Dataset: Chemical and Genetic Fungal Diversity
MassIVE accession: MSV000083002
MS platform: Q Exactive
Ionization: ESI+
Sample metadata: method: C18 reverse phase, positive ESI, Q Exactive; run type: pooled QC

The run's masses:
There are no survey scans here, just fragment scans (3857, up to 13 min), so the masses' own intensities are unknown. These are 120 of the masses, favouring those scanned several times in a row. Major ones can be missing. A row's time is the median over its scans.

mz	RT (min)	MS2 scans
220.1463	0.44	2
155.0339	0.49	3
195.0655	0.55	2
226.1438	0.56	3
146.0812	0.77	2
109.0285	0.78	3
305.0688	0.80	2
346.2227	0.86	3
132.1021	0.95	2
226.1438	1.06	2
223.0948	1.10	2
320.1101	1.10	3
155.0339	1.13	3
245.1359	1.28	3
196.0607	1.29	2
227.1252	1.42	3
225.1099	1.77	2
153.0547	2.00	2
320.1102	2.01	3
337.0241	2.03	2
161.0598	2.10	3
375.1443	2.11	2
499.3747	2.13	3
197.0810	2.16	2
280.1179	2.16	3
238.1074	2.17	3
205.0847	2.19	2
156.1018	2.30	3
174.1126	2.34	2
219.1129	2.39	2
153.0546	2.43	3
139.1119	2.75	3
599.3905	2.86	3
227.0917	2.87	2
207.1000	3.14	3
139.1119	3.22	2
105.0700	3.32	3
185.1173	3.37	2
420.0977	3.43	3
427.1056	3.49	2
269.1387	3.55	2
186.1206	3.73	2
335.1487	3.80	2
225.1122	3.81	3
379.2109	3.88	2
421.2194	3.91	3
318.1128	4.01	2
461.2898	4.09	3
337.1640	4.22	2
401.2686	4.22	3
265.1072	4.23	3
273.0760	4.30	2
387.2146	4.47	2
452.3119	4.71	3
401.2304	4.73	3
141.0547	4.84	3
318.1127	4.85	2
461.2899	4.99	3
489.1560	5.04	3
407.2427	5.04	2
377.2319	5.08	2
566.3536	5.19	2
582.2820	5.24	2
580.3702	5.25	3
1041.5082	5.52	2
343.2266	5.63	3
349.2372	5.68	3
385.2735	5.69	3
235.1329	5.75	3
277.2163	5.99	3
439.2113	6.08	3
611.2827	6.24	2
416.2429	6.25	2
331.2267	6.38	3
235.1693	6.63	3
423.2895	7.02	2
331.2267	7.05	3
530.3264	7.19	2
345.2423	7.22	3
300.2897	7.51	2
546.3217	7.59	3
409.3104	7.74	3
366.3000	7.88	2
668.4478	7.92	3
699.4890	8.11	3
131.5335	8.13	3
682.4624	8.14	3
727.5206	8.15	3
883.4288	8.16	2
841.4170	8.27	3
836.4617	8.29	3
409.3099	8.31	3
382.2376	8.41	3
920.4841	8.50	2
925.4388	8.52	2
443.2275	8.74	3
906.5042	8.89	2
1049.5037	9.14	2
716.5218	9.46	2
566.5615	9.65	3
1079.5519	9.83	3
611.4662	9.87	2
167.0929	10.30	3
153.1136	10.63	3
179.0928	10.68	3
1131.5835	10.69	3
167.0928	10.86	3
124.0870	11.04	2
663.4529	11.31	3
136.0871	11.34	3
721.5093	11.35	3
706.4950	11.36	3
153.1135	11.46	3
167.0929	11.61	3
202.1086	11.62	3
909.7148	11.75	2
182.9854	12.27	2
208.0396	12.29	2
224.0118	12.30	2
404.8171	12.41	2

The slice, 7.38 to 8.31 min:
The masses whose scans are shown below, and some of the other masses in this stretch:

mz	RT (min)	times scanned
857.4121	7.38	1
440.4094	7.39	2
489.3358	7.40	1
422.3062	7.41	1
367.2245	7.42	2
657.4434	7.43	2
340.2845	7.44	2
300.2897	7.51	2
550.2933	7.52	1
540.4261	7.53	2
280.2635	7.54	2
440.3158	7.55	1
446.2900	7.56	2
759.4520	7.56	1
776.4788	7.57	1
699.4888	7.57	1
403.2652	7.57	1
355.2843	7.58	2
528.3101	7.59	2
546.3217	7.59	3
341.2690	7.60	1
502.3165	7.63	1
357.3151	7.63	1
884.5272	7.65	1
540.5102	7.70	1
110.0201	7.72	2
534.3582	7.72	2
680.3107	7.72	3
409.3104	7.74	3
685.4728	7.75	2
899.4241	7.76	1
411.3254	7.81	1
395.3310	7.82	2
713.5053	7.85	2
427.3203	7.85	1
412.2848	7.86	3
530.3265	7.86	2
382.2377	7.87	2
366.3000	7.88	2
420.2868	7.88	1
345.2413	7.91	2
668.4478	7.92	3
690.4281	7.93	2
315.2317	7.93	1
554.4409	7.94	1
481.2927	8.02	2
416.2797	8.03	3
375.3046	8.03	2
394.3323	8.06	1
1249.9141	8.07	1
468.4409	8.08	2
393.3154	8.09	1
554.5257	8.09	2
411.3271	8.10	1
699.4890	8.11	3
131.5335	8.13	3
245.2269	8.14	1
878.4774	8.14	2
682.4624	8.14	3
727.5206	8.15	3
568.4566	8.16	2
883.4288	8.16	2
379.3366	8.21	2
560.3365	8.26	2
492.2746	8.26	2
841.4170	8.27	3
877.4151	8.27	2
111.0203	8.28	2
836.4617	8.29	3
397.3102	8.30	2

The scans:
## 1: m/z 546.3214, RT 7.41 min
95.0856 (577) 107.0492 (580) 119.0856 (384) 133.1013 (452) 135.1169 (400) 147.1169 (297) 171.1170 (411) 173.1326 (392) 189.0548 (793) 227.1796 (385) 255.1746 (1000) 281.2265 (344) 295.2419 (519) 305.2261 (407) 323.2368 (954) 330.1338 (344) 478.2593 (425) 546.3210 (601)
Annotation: Tentative composition C34H44NO5+.
Assigned peaks:
  m/z 95.0856 C7H11+
  m/z 107.0492 C7H7O+
  m/z 119.0856 C9H11+
  m/z 133.1013 C10H13+
  m/z 135.1169 C10H15+
  m/z 147.1169 C11H15+
  m/z 171.1170 C13H15+
  m/z 173.1326 C13H17+
  m/z 189.0548 C11H9O3+
  m/z 227.1796 C17H23+
  m/z 255.1746 C18H23O+
  m/z 281.2265 C21H29+
  m/z 295.2419 C22H31+
  m/z 305.2261 C23H29+
  m/z 323.2368 C23H31O+
  m/z 330.1338 C18H20NO5+
  m/z 478.2593 C29H36NO5+ (C5H8 lost)
  m/z 546.3210 C34H44NO5+ precursor

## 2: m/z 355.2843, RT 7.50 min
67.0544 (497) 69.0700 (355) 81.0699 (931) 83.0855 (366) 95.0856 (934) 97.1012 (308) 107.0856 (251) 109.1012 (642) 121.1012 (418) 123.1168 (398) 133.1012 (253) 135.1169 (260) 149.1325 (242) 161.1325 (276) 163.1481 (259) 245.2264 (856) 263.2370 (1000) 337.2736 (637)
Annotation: Likely formula C21H38O4 ([M+H]+, ion C21H39O4+).
Assigned peaks:
  m/z 67.0544 C5H7+
  m/z 69.0700 C5H9+
  m/z 81.0699 C6H9+
  m/z 83.0855 C6H11+
  m/z 95.0856 C7H11+
  m/z 97.1012 C7H13+
  m/z 107.0856 C8H11+
  m/z 109.1012 C8H13+
  m/z 121.1012 C9H13+
  m/z 123.1168 C9H15+
  m/z 133.1012 C10H13+
  m/z 135.1169 C10H15+
  m/z 149.1325 C11H17+
  m/z 161.1325 C12H17+
  m/z 163.1481 C12H19+
  m/z 245.2264 C18H29+
  m/z 263.2370 C18H31O+ (C3H8O3 lost)
  m/z 337.2736 C21H37O3+ (H2O lost)

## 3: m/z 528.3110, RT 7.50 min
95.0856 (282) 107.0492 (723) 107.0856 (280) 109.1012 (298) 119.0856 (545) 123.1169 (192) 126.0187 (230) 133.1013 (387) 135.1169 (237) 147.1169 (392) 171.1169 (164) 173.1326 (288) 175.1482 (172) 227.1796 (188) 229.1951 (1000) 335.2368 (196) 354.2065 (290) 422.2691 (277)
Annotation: Tentative composition C34H42NO4+.
Assigned peaks:
  m/z 95.0856 C7H11+
  m/z 107.0492 C7H7O+
  m/z 107.0856 C8H11+
  m/z 109.1012 C8H13+
  m/z 119.0856 C9H11+
  m/z 123.1169 C9H15+
  m/z 126.0187 C5H4NO3+
  m/z 133.1013 C10H13+
  m/z 135.1169 C10H15+
  m/z 147.1169 C11H15+
  m/z 171.1169 C13H15+
  m/z 173.1326 C13H17+
  m/z 175.1482 C13H19+
  m/z 227.1796 C17H23+
  m/z 229.1951 C17H25+
  m/z 335.2368 C24H31O+
  m/z 354.2065 C22H28NO3+
  m/z 422.2691 C27H36NO3+
Candidates for C34H41NO4 [M+H]+, with the chance of each:
  0.15 C=CC(C)=CC1(C)C=C(C)C2C3CC(C)CC(C)C3C3Oc4ccc(cc4)CC4C(=O)NC(=O)C4C(=O)C1C32
  0.10 C=CC(C)=CC1(C)C=C(C)C2C3CC(C)CC(C)C3C3Oc4ccc(cc4)CC4(O)C=C(C(=O)N4)C(=O)C1C32
  0.08 Phomapyrrolidone B, CC1=CC2(C)C(=C(C)C3C4CC(C)CC(C)C4C4Oc5ccc(cc5)CC5C(O)=NC(=O)C5C(=O)C2C43)C1C
  0.03 CC1=CC2(C)C(=C(C)C3C4CC(C)CC(C)C4C4Oc5ccc(cc5)CC5(O)C=C(C(=O)C2C43)C(O)=N5)C1C
  0.64 not listed

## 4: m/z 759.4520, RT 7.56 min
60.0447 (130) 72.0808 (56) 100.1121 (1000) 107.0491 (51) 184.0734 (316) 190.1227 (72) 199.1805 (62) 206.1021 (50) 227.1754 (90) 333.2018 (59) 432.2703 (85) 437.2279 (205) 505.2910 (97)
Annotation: By mass alone: 107.0491 C7H7O+, 100.1121 C6H14N+, 72.0808 C4H10N+, 60.0447 C2H6NO+.

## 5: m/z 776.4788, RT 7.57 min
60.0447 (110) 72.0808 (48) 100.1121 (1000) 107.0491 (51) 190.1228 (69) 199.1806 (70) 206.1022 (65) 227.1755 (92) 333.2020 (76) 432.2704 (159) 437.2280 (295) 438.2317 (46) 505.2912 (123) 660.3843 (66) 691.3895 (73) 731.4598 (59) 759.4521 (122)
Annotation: Mass differences fit NH3 to 759.4521. By mass alone: 107.0491 C7H7O+, 100.1121 C6H14N+, 60.0447 C2H6NO+.

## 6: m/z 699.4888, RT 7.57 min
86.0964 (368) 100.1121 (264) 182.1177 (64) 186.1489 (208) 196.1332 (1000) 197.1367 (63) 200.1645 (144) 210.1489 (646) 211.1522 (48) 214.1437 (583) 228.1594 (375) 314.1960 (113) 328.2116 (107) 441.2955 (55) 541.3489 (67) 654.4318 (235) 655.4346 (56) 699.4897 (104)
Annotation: Tentative composition C36H67N4O9+.
Assigned peaks:
  m/z 86.0964 C5H12N+
  m/z 100.1121 C6H14N+
  m/z 182.1177 C10H16NO2+
  m/z 186.1489 C10H20NO2+
  m/z 196.1332 C11H18NO2+
  m/z 200.1645 C11H22NO2+
  m/z 210.1489 C12H20NO2+
  m/z 214.1437 C11H20NO3+
  m/z 228.1594 C12H22NO3+
  m/z 314.1960 C16H28NO5+
  m/z 328.2116 C17H30NO5+
  m/z 441.2955 C23H41N2O6+
  m/z 541.3489 C28H49N2O8+
  m/z 654.4318 C34H60N3O9+ (C2H7N lost)
  m/z 699.4897 C36H67N4O9+ precursor

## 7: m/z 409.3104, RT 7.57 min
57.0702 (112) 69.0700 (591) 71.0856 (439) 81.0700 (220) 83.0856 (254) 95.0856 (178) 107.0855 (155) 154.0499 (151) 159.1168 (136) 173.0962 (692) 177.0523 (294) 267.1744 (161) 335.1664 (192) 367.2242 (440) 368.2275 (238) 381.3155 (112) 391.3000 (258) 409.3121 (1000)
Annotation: The ion is C28H41O2+. This scan alone may not settle the call.
Assigned peaks:
  m/z 57.0702 C4H9+
  m/z 69.0700 C5H9+
  m/z 71.0856 C5H11+
  m/z 81.0700 C6H9+
  m/z 83.0856 C6H11+
  m/z 95.0856 C7H11+
  m/z 107.0855 C8H11+
  m/z 159.1168 C12H15+
  m/z 173.0962 C12H13O+
  m/z 267.1744 C19H23O+
  m/z 381.3155 C27H41O+ (CO lost)
  m/z 391.3000 C28H39O+ (H2O lost)
  m/z 409.3121 C28H41O2+ precursor

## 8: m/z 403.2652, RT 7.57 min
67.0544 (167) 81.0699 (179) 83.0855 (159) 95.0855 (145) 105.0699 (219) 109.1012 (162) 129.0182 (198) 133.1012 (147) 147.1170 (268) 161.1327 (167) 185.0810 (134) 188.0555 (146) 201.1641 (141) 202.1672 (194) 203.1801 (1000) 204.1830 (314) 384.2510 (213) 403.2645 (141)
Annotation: By mass alone: 161.1327 C12H17+, 147.1170 C11H15+, 133.1012 C10H13+, 129.0182 C5H5O4+, 109.1012 C8H13+, 105.0699 C8H9+, 95.0855 C7H11+, 83.0855 C6H11+, 81.0699 C6H9+, 67.0544 C5H7+.

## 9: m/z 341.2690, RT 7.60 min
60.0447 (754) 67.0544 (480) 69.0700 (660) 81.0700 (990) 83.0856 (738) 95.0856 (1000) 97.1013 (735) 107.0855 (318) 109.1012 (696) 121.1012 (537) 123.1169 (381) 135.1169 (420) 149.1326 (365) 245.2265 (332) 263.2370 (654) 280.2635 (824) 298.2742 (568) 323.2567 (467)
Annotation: Likely formula C20H36O4 ([M+H]+, ion C20H37O4+).
Assigned peaks:
  m/z 67.0544 C5H7+
  m/z 69.0700 C5H9+
  m/z 81.0700 C6H9+
  m/z 83.0856 C6H11+
  m/z 95.0856 C7H11+
  m/z 97.1013 C7H13+
  m/z 107.0855 C8H11+
  m/z 109.1012 C8H13+
  m/z 121.1012 C9H13+
  m/z 123.1169 C9H15+
  m/z 135.1169 C10H15+
  m/z 149.1326 C11H17+
  m/z 245.2265 C18H29+
  m/z 263.2370 C18H31O+ (C2H6O3 lost)

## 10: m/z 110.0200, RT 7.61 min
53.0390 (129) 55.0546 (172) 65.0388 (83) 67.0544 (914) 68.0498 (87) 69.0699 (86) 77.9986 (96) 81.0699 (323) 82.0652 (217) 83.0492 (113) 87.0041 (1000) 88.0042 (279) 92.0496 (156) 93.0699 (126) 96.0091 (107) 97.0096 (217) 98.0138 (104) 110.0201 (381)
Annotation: Reads as inorganic or metal-containing ion. This scan alone may not settle the call.

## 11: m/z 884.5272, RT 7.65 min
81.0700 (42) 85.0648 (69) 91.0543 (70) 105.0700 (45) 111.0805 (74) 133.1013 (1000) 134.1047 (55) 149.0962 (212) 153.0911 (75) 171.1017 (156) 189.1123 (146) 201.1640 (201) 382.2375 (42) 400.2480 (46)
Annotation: Likely formula C24H35NO6 ([2M+NH4]+, ion C48H74N3O12+). This ion alone may not settle the call.
Assigned peaks:
  m/z 81.0700 C6H9+
  m/z 85.0648 C5H9O+
  m/z 91.0543 C7H7+
  m/z 105.0700 C8H9+
  m/z 111.0805 C7H11O+
  m/z 133.1013 C10H13+
  m/z 149.0962 C10H13O+
  m/z 153.0911 C9H13O2+
  m/z 171.1017 C9H15O3+
  m/z 189.1123 C9H17O4+
  m/z 201.1640 C15H21+
  m/z 382.2375 C24H32NO3+
  m/z 400.2480 C24H34NO4+

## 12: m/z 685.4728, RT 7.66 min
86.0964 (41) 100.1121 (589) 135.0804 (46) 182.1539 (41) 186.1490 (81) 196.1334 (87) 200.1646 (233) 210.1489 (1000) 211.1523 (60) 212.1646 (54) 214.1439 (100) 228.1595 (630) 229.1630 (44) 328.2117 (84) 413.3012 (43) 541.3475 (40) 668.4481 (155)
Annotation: Likely formula C35H61N3O9 ([M+NH4]+, ion C35H65N4O9+). Class: Peptidomimetics.
Assigned peaks:
  m/z 86.0964 C5H12N+
  m/z 100.1121 C6H14N+
  m/z 135.0804 C9H11O+
  m/z 182.1539 C11H20NO+
  m/z 186.1490 C10H20NO2+
  m/z 196.1334 C11H18NO2+
  m/z 200.1646 C11H22NO2+
  m/z 210.1489 C12H20NO2+
  m/z 212.1646 C12H22NO2+
  m/z 214.1439 C11H20NO3+
  m/z 228.1595 C12H22NO3+
  m/z 328.2117 C17H30NO5+
  m/z 413.3012 C22H41N2O5+
  m/z 541.3475 C28H49N2O8+
  m/z 668.4481 C35H62N3O9+ (NH3 lost)
Candidates for C35H61N3O9 [M+NH4]+, with the chance of each:
  0.10 Enniatin A1, CCC(C)C1C(=O)OC(C(C)C)C(=O)N(C)C(C(C)CC)C(=O)OC(C(C)C)C(=O)N(C)C(C(C)C)C(=O)OC(C(C)C)C(=O)N1C
  0.03 CCC(C)C1C(=O)OC(C(C)C)C(=O)N(C)C(CC(C)C)C(=O)OC(C(C)C)C(=O)N(C)C(C(C)C)C(=O)OC(C(C)C)C(=O)N1C
  0.87 not listed

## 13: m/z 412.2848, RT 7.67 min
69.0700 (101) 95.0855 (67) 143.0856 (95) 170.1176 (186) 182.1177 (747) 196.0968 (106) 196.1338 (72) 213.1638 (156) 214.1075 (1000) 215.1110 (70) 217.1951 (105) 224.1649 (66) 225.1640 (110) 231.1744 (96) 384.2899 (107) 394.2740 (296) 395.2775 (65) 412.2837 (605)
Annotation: The ion is C26H38NO3+. Class: Prenol lipids.
Assigned peaks:
  m/z 69.0700 C5H9+
  m/z 95.0855 C7H11+
  m/z 143.0856 C11H11+
  m/z 170.1176 C9H16NO2+
  m/z 182.1177 C10H16NO2+
  m/z 196.0968 C10H14NO3+
  m/z 196.1338 C11H18NO2+
  m/z 213.1638 C16H21+
  m/z 217.1951 C16H25+
  m/z 224.1649 C13H22NO2+
  m/z 225.1640 C17H21+
  m/z 231.1744 C16H23O+
  m/z 384.2899 C25H38NO2+ (CO lost)
  m/z 394.2740 C26H36NO2+ (H2O lost)
  m/z 412.2837 C26H38NO3+ precursor

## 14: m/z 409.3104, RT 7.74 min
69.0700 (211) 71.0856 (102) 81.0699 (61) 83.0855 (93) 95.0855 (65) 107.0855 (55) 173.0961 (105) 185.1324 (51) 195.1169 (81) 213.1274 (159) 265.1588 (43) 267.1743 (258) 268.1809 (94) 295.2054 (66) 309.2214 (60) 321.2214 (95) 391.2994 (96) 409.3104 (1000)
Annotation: The ion is C28H41O2+. This scan alone may not settle the call.
Assigned peaks:
  m/z 69.0700 C5H9+
  m/z 71.0856 C5H11+
  m/z 81.0699 C6H9+
  m/z 83.0855 C6H11+
  m/z 95.0855 C7H11+
  m/z 107.0855 C8H11+
  m/z 173.0961 C12H13O+
  m/z 185.1324 C14H17+
  m/z 195.1169 C15H15+
  m/z 213.1274 C15H17O+
  m/z 265.1588 C19H21O+
  m/z 267.1743 C19H23O+
  m/z 295.2054 C21H27O+
  m/z 309.2214 C22H29O+
  m/z 321.2214 C23H29O+ (C5H12O lost)
  m/z 391.2994 C28H39O+ (H2O lost)
  m/z 409.3104 C28H41O2+ precursor

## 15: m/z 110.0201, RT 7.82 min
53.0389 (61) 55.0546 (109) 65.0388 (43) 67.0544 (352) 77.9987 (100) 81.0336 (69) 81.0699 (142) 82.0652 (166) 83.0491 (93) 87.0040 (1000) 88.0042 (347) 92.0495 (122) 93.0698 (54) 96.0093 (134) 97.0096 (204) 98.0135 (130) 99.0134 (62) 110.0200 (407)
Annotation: Reads as inorganic or metal-containing ion. This scan alone may not settle the call.

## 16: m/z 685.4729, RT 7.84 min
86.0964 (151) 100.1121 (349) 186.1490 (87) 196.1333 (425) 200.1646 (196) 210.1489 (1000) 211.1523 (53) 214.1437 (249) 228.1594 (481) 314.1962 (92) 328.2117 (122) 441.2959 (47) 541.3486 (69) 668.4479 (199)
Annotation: Likely formula C35H61N3O9 ([M+NH4]+, ion C35H65N4O9+). Class: Peptidomimetics.
Assigned peaks:
  m/z 86.0964 C5H12N+
  m/z 100.1121 C6H14N+
  m/z 186.1490 C10H20NO2+
  m/z 196.1333 C11H18NO2+
  m/z 200.1646 C11H22NO2+
  m/z 210.1489 C12H20NO2+
  m/z 214.1437 C11H20NO3+
  m/z 228.1594 C12H22NO3+
  m/z 314.1962 C16H28NO5+
  m/z 328.2117 C17H30NO5+
  m/z 441.2959 C23H41N2O6+
  m/z 541.3486 C28H49N2O8+
  m/z 668.4479 C35H62N3O9+ (NH3 lost)
Candidates for C35H61N3O9 [M+NH4]+, with the chance of each:
  0.10 Enniatin A1, CCC(C)C1C(=O)OC(C(C)C)C(=O)N(C)C(C(C)CC)C(=O)OC(C(C)C)C(=O)N(C)C(C(C)C)C(=O)OC(C(C)C)C(=O)N1C
  0.03 CCC(C)C1C(=O)OC(C(C)C)C(=O)N(C)C(CC(C)C)C(=O)OC(C(C)C)C(=O)N(C)C(C(C)C)C(=O)OC(C(C)C)C(=O)N1C
  0.87 not listed

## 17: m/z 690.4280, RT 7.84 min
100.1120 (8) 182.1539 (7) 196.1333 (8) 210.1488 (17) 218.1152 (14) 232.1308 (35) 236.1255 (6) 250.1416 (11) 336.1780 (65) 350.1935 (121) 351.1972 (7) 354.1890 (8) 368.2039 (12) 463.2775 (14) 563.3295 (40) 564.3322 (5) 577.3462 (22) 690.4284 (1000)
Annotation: Likely formula C35H61N3O9 ([M+Na]+, ion C35H61N3NaO9+). Class: Peptidomimetics.
Assigned peaks:
  m/z 100.1120 C6H14N+
  m/z 182.1539 C11H20NO+
  m/z 196.1333 C11H18NO2+
  m/z 210.1488 C12H20NO2+
  m/z 218.1152 C11H17NNaO2+
  m/z 232.1308 C12H19NNaO2+
  m/z 236.1255 C11H19NNaO3+
  m/z 250.1416 C12H21NNaO3+
  m/z 336.1780 C16H27NNaO5+
  m/z 354.1890 C16H29NNaO6+
  m/z 463.2775 C23H40N2NaO6+
  m/z 563.3295 C28H48N2NaO8+
  m/z 577.3462 C29H50N2NaO8+
  m/z 690.4284 C35H61N3NaO9+ precursor

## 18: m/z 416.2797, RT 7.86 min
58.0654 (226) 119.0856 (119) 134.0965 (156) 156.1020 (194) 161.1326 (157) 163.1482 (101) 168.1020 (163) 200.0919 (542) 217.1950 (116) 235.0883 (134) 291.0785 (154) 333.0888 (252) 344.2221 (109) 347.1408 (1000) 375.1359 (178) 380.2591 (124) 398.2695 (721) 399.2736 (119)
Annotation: Likely formula C25H37NO4 ([M+H]+, ion C25H38NO4+).
Assigned peaks:
  m/z 58.0654 C3H8N+
  m/z 119.0856 C9H11+
  m/z 134.0965 C9H12N+
  m/z 156.1020 C8H14NO2+
  m/z 161.1326 C12H17+
  m/z 163.1482 C12H19+
  m/z 168.1020 C9H14NO2+
  m/z 200.0919 C9H14NO4+
  m/z 217.1950 C16H25+
  m/z 344.2221 C21H30NO3+ (C4H8O lost)
  m/z 380.2591 C25H34NO2+ (2 H2O lost)
  m/z 398.2695 C25H36NO3+ (H2O lost)
Candidates for C25H37NO4 [M+H]+, with the chance of each:
  0.26 CC1CC(C)C2C(C=CC(C3(C)OC3C)C2C(=O)C2=C(O)C(C(C)C)N(C)C2=O)C1
  0.74 not listed

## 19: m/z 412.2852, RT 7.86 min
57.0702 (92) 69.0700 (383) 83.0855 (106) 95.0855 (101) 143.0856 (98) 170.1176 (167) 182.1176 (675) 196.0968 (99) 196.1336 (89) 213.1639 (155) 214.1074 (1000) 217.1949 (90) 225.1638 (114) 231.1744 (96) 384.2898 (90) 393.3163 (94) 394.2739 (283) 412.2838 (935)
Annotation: The ion is C26H38NO3+. Class: Prenol lipids.
Assigned peaks:
  m/z 57.0702 C4H9+
  m/z 69.0700 C5H9+
  m/z 83.0855 C6H11+
  m/z 95.0855 C7H11+
  m/z 143.0856 C11H11+
  m/z 170.1176 C9H16NO2+
  m/z 182.1176 C10H16NO2+
  m/z 196.0968 C10H14NO3+
  m/z 196.1336 C11H18NO2+
  m/z 213.1639 C16H21+
  m/z 217.1949 C16H25+
  m/z 225.1638 C17H21+
  m/z 231.1744 C16H23O+
  m/z 384.2898 C25H38NO2+ (CO lost)
  m/z 394.2739 C26H36NO2+ (H2O lost)
  m/z 412.2838 C26H38NO3+ precursor

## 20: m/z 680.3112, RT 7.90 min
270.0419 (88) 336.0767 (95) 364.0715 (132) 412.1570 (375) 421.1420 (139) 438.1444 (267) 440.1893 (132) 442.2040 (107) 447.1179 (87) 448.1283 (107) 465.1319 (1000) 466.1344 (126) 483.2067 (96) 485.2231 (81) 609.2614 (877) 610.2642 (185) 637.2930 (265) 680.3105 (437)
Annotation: Not annotated.

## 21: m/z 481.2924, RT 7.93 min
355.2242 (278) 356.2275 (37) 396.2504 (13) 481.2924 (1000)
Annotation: Likely formula C28H42O5 ([M+Na]+, ion C28H42NaO5+). Class: Prenol lipids.
Assigned peaks:
  m/z 355.2242 C21H32NaO3+
  m/z 481.2924 C28H42NaO5+ precursor

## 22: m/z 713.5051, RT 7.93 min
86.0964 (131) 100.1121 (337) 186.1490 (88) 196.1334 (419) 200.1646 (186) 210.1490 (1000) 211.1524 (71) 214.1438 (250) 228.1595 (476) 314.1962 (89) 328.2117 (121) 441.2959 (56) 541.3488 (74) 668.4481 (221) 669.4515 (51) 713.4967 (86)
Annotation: Ranked ion formulas (unconfirmed): C37H69N4O9+, score 0.29. Mass differences fit C2H7N to 668.4481. By mass alone: 100.1121 C6H14N+, 86.0964 C5H12N+.

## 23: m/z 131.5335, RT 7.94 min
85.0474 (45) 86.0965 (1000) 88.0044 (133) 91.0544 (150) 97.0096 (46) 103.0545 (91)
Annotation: Not annotated.

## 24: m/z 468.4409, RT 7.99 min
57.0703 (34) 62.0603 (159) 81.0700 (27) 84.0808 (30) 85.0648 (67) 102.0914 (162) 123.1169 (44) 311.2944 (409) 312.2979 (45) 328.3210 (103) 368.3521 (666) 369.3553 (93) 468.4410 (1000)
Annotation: [M+H]+ of C29H57NO3; probably CCCCCCCCCCCCCCCCCC(=O)OCCN1C(C)(C)CC(O)CC1(C)C or a near isomer. Class: Fatty Acyls.
Assigned peaks:
  m/z 57.0703 C4H9+
  m/z 62.0603 C2H8NO+
  m/z 81.0700 C6H9+
  m/z 84.0808 C5H10N+
  m/z 85.0648 C5H9O+
  m/z 102.0914 C5H12NO+
  m/z 123.1169 C9H15+
  m/z 311.2944 C20H39O2+
  m/z 328.3210 C20H42NO2+
  m/z 368.3521 C23H46NO2+
  m/z 468.4410 C29H58NO3+ precursor

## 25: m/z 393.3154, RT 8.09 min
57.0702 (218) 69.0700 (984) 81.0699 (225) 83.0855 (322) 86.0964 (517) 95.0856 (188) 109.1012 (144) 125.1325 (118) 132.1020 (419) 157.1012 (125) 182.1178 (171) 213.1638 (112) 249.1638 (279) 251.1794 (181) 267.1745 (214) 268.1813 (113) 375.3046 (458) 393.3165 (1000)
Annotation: Mass differences fit H2O to 375.3046. By mass alone: 157.1012 C12H13+, 132.1020 C6H14NO2+, 125.1325 C9H17+, 109.1012 C8H13+, 95.0856 C7H11+, 86.0964 C5H12N+, 83.0855 C6H11+, 81.0699 C6H9+, 69.0700 C5H9+, 57.0702 C4H9+. Possible markers: 86.0964 (leucine or isoleucine immonium).

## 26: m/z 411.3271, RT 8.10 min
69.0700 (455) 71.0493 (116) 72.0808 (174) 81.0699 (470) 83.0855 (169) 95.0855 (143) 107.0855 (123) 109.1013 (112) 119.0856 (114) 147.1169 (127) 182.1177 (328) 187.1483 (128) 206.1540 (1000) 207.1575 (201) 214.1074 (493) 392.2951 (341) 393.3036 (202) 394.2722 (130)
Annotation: Tentative composition C28H43O2+. This scan alone may not settle the call.

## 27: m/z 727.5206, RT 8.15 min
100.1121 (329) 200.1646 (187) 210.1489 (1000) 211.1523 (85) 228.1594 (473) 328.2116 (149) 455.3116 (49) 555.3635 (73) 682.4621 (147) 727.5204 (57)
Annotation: Tentative composition C38H71N4O9+.
Assigned peaks:
  m/z 100.1121 C6H14N+
  m/z 200.1646 C11H22NO2+
  m/z 210.1489 C12H20NO2+
  m/z 228.1594 C12H22NO3+
  m/z 328.2116 C17H30NO5+
  m/z 455.3116 C24H43N2O6+
  m/z 555.3635 C29H51N2O8+
  m/z 682.4621 C36H64N3O9+ (C2H7N lost)
  m/z 727.5204 C38H71N4O9+ precursor

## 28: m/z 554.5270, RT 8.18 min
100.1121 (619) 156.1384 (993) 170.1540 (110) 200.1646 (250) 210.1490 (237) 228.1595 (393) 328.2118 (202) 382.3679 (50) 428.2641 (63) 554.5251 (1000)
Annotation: Ranked ion formulas (unconfirmed): C33H68N3O3+, score 0.55. Top candidate: [M+H]+ of C33H67N3O3. Assuming C33H68N3O3+: peaks explained: 382.3679 C24H48NO2+, 228.1595 C12H22NO3+, 210.1490 C12H20NO2+, 200.1646 C11H22NO2+, 170.1540 C10H20NO+, 156.1384 C9H18NO+, 100.1121 C6H14N+.

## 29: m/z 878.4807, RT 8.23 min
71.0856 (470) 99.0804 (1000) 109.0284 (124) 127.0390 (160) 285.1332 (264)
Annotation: By mass alone: 127.0390 C6H7O3+, 109.0284 C6H5O2+, 99.0804 C6H11O+, 71.0856 C5H11+.

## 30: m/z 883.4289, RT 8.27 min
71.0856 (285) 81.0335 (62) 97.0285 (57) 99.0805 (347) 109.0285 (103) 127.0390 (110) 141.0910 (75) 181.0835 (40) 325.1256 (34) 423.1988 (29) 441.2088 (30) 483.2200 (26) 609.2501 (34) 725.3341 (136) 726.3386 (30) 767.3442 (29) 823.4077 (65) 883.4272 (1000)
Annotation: Likely formula C42H68O18 ([M+Na]+, ion C42H68NaO18+). This scan alone may not settle the call.
Assigned peaks:
  m/z 71.0856 C5H11+
  m/z 81.0335 C5H5O+
  m/z 97.0285 C5H5O2+
  m/z 99.0805 C6H11O+
  m/z 109.0285 C6H5O2+
  m/z 127.0390 C6H7O3+
  m/z 141.0910 C8H13O2+
  m/z 181.0835 C8H14NaO3+
  m/z 325.1256 C14H22NaO7+
  m/z 423.1988 C20H32NaO8+
  m/z 441.2088 C20H34NaO9+
  m/z 483.2200 C22H36NaO10+
  m/z 609.2501 C28H42NaO13+
  m/z 725.3341 C34H54NaO15+
  m/z 767.3442 C36H56NaO16+
  m/z 823.4077 C40H64NaO16+ (C2H4O2 lost)
  m/z 883.4272 C42H68NaO18+ precursor

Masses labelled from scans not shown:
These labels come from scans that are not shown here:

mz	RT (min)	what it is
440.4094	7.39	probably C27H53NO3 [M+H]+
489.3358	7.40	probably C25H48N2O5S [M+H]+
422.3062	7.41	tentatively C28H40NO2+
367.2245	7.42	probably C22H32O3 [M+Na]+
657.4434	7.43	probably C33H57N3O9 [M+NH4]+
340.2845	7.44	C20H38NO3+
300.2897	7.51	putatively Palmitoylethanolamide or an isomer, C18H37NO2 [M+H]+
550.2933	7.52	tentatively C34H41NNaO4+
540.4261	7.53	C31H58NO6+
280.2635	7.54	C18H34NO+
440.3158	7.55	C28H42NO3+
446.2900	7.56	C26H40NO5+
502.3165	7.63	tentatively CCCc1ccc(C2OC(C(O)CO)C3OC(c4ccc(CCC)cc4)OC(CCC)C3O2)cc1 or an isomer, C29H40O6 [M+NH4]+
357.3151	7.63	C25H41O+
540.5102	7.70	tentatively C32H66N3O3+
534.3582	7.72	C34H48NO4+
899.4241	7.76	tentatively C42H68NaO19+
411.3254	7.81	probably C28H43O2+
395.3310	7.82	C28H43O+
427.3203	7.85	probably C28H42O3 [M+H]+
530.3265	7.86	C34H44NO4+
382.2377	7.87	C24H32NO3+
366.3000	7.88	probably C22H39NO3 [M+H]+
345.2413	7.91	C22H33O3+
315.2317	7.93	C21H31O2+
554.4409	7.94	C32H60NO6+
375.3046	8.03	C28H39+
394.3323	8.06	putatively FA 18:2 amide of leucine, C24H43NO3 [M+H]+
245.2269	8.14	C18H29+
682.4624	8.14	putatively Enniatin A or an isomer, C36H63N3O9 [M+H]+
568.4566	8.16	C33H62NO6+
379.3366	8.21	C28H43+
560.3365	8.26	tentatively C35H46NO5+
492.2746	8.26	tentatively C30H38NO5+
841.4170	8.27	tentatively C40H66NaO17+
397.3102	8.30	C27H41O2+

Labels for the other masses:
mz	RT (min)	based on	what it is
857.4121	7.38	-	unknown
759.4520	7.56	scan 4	unknown
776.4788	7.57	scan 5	unknown
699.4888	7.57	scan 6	tentatively C36H67N4O9+
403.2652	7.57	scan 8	unknown
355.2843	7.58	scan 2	probably C21H38O4 [M+H]+
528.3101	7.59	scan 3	tentatively C34H42NO4+
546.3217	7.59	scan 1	tentatively C34H44NO5+
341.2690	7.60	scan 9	probably C20H36O4 [M+H]+
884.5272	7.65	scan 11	probably C24H35NO6 [2M+NH4]+
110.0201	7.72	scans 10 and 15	probably an inorganic or metal-containing ion
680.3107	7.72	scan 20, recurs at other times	unknown (perhaps background, or a peak's tail)
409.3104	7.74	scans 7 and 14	probably C28H41O2+
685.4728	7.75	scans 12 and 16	probably C35H61N3O9 [M+NH4]+
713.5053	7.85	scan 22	unknown
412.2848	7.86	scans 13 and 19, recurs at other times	C26H38NO3+ (perhaps background, or a peak's tail)
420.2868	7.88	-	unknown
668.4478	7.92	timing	probably [M+H]+ of the molecule that gives 690.4281 (C35H61N3O9)
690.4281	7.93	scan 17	probably C35H61N3O9 [M+Na]+
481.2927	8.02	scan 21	probably C28H42O5 [M+Na]+
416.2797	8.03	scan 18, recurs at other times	probably C25H37NO4 [M+H]+ (perhaps background, or a peak's tail)
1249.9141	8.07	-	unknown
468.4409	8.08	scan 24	likely CCCCCCCCCCCCCCCCCC(=O)OCCN1C(C)(C)CC(O)CC1(C)C or an isomer, C29H57NO3 [M+H]+, usually a lab contaminant
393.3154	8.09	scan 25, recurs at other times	unknown (perhaps background, or a peak's tail)
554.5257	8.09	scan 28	unknown
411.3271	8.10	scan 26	tentatively C28H43O2+
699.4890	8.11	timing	probably [M+NH4]+ of the molecule that gives 682.4624 (putatively Enniatin A or an isomer)
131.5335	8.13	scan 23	unknown
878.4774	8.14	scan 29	unknown
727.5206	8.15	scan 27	tentatively C38H71N4O9+
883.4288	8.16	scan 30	probably C42H68O18 [M+Na]+
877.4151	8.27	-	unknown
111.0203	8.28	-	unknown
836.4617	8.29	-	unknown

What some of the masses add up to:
- At 7.93 min, 2 masses probably come from one molecule, C35H61N3O9: 690.4281 [M+Na]+ and 668.4478 [M+H]+.
- At 8.14 min, 2 masses probably come from one molecule, putatively Enniatin A or an isomer (C36H63N3O9): 682.4624 [M+H]+ and 699.4890 [M+NH4]+.